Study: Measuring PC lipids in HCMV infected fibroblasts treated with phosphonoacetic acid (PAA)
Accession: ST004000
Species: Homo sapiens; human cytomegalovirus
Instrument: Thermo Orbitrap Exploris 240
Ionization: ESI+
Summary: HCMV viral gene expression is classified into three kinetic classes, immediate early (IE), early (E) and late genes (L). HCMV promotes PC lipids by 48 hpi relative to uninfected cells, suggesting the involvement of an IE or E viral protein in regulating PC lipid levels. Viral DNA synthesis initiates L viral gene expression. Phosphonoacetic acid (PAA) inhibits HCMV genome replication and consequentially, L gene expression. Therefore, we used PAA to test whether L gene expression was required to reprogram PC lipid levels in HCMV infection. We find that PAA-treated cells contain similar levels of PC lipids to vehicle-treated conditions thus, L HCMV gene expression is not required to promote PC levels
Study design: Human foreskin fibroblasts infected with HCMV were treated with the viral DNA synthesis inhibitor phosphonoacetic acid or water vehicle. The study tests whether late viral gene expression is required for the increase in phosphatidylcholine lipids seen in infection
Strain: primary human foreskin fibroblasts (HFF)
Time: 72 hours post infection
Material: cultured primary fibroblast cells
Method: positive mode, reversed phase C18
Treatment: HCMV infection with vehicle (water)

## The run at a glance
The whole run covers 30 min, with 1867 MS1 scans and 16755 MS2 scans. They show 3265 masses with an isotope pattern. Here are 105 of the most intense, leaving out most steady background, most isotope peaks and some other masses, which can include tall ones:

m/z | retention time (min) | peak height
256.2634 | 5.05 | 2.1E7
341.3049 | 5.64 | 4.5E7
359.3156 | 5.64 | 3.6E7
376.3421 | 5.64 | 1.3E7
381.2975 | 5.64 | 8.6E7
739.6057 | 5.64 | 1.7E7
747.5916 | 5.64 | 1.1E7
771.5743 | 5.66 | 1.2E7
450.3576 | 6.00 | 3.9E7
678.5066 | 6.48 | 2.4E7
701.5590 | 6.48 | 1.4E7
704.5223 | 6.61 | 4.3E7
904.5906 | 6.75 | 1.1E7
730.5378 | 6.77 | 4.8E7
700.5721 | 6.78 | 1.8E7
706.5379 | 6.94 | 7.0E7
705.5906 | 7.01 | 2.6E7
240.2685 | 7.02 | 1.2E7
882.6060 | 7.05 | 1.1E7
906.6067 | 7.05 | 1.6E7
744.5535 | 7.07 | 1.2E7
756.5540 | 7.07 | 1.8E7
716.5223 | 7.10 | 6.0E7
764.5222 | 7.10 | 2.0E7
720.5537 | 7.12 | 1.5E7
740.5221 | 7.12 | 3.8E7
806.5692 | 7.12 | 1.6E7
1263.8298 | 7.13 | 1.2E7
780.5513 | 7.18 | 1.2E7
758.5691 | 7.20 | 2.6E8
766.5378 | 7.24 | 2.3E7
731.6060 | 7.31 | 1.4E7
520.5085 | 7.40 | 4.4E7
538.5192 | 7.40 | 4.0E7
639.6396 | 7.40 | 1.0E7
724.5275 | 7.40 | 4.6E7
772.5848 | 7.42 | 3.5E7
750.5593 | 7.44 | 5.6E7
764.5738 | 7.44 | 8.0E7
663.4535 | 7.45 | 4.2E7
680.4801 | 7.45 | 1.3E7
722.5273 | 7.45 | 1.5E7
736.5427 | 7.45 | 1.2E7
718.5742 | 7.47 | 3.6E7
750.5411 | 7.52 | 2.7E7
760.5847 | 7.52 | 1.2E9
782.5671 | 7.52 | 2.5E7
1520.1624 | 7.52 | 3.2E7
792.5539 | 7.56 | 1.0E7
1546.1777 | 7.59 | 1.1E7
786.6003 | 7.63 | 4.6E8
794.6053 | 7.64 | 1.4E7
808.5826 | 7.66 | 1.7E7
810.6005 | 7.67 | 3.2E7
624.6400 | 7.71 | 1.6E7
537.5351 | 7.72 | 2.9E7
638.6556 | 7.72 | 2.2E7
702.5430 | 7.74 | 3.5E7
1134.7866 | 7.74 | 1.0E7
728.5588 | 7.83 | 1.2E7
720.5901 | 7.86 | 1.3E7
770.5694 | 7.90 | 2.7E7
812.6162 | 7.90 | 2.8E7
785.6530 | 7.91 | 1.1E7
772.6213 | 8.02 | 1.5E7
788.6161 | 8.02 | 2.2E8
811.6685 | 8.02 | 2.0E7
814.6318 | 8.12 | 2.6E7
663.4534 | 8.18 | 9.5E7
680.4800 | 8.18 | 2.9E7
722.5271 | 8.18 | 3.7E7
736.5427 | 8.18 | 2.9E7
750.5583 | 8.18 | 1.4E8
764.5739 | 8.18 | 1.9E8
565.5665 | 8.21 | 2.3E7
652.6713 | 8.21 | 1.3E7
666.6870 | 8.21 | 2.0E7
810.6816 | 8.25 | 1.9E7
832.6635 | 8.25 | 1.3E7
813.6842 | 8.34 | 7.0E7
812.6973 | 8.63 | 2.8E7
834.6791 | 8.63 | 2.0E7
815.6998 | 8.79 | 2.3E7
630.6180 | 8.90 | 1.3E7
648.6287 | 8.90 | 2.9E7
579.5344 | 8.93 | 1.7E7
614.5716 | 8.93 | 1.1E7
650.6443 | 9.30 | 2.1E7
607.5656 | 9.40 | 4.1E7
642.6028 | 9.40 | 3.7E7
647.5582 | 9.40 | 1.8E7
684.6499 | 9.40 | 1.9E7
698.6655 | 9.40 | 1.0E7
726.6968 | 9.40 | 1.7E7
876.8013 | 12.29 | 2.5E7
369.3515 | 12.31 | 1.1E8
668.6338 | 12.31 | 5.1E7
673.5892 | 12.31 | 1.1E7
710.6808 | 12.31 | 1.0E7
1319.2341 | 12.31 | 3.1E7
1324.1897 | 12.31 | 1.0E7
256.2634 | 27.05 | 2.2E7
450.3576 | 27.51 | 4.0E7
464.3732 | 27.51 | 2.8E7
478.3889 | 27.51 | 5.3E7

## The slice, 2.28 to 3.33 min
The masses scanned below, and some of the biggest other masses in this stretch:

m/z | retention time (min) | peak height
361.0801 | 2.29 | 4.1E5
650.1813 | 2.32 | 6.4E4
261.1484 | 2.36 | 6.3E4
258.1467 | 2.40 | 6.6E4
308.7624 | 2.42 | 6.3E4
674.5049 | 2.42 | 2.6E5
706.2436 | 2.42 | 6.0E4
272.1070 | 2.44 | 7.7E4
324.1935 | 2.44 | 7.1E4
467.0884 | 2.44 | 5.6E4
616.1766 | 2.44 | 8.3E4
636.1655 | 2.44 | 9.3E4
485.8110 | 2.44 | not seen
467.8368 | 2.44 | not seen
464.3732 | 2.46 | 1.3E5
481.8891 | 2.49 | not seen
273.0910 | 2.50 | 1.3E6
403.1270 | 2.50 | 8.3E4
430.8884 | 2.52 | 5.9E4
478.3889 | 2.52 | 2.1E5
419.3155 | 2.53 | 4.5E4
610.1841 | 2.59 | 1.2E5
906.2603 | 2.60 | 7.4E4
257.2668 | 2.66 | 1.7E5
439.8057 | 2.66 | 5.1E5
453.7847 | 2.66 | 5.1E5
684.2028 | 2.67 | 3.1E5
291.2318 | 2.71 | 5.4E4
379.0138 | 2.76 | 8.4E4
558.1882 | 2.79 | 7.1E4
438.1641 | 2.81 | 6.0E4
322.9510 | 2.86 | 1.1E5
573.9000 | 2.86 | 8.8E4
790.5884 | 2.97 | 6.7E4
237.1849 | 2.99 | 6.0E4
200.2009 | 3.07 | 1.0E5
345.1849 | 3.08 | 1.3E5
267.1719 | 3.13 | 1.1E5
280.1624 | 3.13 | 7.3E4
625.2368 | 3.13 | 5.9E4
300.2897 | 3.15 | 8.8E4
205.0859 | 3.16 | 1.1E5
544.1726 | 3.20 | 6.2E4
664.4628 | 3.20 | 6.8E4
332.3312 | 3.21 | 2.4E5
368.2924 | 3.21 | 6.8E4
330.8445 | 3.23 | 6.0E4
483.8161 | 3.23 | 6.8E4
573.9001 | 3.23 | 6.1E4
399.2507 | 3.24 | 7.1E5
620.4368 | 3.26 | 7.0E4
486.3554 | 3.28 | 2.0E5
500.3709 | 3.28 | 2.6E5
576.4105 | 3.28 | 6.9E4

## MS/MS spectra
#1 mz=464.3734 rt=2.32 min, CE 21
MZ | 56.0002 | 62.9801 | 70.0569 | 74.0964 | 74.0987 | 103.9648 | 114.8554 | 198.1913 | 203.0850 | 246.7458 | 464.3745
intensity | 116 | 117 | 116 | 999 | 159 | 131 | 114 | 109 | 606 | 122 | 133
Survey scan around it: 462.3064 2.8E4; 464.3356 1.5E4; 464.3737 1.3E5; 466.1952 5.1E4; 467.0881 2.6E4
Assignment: Ion formula probably C28H50NO4+.

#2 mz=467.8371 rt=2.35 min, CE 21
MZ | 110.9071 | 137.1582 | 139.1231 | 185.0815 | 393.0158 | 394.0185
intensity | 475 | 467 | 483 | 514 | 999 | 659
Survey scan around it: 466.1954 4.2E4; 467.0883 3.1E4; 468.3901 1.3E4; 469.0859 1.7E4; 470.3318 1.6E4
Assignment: Likely inorganic or metal-containing ion. A better scan would help confirm this. Confidence 0.78.

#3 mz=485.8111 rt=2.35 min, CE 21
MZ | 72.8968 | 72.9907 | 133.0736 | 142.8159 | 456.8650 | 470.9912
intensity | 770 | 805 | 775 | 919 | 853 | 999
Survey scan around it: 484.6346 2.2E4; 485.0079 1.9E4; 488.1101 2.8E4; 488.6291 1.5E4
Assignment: Likely inorganic or metal-containing ion. A better scan would help confirm this. Confidence 0.78.

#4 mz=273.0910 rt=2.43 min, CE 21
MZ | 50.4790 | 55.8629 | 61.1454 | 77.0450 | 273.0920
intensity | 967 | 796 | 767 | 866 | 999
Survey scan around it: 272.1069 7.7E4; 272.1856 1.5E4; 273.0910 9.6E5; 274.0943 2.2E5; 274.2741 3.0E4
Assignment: Ion formula probably C19H13O2+. A better scan would help confirm this. Some main peaks are unassigned, so the spectrum may be mixed.

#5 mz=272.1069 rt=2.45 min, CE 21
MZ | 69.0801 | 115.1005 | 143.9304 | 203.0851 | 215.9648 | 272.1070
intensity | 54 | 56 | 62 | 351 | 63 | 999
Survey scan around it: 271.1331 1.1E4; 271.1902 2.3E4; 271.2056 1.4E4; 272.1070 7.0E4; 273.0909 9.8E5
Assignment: Ion formula probably C19H14NO+. Confidence 0.62.
Peak assignments:
- 272.1070 = C19H14NO+ precursor
- 203.0851 = C16H11+ (C3H3NO lost)

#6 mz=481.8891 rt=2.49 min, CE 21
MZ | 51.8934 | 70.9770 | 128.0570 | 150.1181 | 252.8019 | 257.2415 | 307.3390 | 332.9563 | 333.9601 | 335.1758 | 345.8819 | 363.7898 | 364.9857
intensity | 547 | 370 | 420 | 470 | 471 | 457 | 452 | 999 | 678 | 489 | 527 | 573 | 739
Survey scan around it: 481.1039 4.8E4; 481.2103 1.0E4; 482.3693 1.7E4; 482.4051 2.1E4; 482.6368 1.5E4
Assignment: Likely inorganic or metal-containing ion. Confidence 0.65.

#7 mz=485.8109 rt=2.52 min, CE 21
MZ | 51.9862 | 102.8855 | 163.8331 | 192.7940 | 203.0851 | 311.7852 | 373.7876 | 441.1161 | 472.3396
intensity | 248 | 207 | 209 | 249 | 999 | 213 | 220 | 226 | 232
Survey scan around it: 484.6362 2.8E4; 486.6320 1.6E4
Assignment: Likely inorganic or metal-containing ion. A better scan would help confirm this. Confidence 0.78.

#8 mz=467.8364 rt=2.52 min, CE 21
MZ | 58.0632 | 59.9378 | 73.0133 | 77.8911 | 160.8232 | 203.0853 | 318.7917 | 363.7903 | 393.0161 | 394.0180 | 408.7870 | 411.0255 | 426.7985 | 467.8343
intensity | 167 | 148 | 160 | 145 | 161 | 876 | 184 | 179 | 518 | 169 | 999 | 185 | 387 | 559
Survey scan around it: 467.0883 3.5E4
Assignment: Likely inorganic or metal-containing ion. Confidence 0.80.

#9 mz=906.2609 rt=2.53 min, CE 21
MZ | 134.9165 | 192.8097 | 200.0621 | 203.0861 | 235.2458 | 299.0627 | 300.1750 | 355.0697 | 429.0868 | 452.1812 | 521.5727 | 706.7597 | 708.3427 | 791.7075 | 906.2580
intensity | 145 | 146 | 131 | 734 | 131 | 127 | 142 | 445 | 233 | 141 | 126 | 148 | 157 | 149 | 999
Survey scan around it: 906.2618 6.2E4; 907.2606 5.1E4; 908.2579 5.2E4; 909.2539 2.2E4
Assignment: Likely siloxane background ion. A better scan would help confirm this. Confidence 0.93.

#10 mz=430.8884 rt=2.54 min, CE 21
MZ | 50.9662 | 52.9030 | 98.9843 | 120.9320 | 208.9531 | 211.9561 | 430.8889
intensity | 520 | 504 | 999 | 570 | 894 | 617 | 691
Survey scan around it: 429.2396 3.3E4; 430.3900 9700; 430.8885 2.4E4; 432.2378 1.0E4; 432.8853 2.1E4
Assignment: Likely inorganic or metal-containing ion. Confidence 0.65.

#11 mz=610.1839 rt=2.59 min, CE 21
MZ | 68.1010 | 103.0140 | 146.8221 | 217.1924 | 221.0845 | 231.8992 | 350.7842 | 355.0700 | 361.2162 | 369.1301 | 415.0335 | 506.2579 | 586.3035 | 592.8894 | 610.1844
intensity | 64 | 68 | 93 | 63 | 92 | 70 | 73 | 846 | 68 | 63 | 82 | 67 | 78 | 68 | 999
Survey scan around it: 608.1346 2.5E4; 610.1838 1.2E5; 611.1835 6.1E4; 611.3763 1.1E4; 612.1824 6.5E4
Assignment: Likely siloxane background ion. A better scan would help confirm this. Confidence 0.93.

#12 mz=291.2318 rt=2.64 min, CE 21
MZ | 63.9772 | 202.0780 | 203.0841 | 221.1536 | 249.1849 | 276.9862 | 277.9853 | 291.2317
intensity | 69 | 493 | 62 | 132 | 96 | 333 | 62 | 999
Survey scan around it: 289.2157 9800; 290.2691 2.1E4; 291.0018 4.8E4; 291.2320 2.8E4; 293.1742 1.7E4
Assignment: Ion formula probably C19H31O2+. A better scan would help confirm this. The spectrum may be mixed.

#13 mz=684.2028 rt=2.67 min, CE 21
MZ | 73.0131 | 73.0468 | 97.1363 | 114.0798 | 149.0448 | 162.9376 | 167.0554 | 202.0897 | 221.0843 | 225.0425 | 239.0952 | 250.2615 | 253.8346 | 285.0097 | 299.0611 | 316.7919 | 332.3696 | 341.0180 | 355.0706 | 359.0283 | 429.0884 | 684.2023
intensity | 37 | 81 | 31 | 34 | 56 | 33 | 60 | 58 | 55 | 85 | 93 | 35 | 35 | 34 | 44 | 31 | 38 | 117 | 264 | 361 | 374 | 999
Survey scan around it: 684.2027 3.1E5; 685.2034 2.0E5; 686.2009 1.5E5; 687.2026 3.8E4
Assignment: Likely siloxane background ion. Confidence 0.95.

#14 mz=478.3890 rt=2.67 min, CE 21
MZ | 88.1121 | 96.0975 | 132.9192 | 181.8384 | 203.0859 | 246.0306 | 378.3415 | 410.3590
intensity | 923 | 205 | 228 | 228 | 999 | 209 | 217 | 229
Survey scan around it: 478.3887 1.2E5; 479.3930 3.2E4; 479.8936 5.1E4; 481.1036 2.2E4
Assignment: Ion formula probably C29H52NO4+.

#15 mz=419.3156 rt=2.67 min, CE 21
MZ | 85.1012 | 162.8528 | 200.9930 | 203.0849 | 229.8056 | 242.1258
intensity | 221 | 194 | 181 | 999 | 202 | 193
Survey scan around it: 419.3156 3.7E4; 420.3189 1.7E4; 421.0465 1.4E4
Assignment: Ion formula probably C26H43O4+.

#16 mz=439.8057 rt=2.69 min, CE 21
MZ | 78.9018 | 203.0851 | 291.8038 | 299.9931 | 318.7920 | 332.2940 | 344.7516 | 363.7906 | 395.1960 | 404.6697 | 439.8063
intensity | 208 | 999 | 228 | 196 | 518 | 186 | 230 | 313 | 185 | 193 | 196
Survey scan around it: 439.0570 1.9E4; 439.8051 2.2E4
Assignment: Likely inorganic or metal-containing ion. A better scan would help confirm this. Confidence 0.78.

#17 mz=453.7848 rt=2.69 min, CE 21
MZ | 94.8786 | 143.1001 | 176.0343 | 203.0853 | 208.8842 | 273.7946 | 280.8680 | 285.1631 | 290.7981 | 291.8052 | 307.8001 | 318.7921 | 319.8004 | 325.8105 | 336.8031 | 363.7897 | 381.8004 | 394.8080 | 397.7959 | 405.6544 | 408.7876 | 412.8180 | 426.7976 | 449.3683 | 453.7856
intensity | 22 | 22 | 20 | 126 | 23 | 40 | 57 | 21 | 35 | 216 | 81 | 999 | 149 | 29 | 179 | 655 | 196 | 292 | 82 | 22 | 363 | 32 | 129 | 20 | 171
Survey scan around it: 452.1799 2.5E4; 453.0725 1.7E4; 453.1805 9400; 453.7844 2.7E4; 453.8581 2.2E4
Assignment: Likely inorganic or metal-containing ion. Confidence 0.80. The spectrum may be mixed.

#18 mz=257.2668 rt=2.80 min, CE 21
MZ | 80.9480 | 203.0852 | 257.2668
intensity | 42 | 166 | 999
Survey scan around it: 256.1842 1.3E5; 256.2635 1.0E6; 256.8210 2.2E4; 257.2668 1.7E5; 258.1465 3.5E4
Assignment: Ion formula probably C16H34NO+. The selected precursor is its M+1 isotope peak.

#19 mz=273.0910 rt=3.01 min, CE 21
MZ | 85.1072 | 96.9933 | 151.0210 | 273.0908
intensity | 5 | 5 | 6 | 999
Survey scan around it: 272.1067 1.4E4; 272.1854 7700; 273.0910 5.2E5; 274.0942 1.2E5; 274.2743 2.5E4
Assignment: Ion formula probably C19H13O2+. A better scan would help confirm this.

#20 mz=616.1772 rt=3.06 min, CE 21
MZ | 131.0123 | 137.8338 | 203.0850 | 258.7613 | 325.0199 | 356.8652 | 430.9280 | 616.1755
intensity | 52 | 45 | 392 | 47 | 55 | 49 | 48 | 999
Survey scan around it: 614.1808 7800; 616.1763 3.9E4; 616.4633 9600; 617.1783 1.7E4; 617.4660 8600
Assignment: Formula candidates: C28H30N3O13+, score 0.24.

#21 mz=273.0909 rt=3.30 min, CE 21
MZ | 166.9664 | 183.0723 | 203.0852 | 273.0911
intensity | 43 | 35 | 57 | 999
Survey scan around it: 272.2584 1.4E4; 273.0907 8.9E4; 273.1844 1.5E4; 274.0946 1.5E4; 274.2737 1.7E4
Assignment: Ion formula probably C19H13O2+. A better scan would help confirm this.

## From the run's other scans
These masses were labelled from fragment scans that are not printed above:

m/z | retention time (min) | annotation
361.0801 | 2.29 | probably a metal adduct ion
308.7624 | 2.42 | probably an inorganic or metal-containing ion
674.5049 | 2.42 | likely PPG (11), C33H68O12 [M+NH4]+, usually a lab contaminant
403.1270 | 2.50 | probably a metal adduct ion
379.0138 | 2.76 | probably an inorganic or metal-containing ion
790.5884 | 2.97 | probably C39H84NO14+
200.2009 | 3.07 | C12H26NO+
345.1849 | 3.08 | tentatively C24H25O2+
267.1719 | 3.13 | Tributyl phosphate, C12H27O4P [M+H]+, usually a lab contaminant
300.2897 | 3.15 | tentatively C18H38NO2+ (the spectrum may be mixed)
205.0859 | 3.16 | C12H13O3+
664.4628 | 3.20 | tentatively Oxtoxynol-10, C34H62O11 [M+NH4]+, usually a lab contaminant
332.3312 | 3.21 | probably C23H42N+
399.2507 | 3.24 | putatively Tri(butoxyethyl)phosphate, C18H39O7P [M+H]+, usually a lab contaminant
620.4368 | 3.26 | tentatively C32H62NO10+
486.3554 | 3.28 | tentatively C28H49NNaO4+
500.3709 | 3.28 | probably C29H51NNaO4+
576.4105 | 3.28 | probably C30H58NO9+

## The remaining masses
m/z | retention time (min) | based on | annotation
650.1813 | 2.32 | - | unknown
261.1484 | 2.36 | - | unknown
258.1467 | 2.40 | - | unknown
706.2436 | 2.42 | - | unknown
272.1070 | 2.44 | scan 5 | tentatively C19H14NO+
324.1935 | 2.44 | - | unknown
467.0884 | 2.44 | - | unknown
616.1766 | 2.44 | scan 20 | unknown
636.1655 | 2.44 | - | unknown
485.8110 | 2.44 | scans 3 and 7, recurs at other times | probably an inorganic or metal-containing ion (not in the survey scan, so doubtful) (perhaps background, or a peak's tail)
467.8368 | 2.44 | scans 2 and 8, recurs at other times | probably an inorganic or metal-containing ion (not in the survey scan, so doubtful) (perhaps background, or a peak's tail)
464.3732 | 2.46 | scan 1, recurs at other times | tentatively C28H50NO4+ (perhaps background, or a peak's tail)
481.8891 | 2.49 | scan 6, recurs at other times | probably an inorganic or metal-containing ion (not in the survey scan, so doubtful) (perhaps background, or a peak's tail)
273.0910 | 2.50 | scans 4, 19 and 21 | tentatively C19H13O2+ (the spectrum may be mixed)
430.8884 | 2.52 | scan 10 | probably an inorganic or metal-containing ion
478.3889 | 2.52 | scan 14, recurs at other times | tentatively C29H52NO4+ (perhaps background, or a peak's tail)
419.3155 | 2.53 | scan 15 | tentatively C26H43O4+
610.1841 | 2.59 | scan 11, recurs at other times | probably a siloxane background ion (perhaps background, or a peak's tail)
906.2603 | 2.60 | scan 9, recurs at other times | probably a siloxane background ion (perhaps background, or a peak's tail)
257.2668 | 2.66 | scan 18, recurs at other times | perhaps an isotope peak of C16H34NO+ (perhaps background, or a peak's tail)
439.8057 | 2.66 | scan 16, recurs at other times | probably an inorganic or metal-containing ion (perhaps background, or a peak's tail)
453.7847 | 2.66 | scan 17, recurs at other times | probably an inorganic or metal-containing ion (perhaps background, or a peak's tail)
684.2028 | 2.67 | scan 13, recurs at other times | probably a siloxane background ion (perhaps background, or a peak's tail)
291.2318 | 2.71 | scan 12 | tentatively C19H31O2+ (the spectrum may be mixed)
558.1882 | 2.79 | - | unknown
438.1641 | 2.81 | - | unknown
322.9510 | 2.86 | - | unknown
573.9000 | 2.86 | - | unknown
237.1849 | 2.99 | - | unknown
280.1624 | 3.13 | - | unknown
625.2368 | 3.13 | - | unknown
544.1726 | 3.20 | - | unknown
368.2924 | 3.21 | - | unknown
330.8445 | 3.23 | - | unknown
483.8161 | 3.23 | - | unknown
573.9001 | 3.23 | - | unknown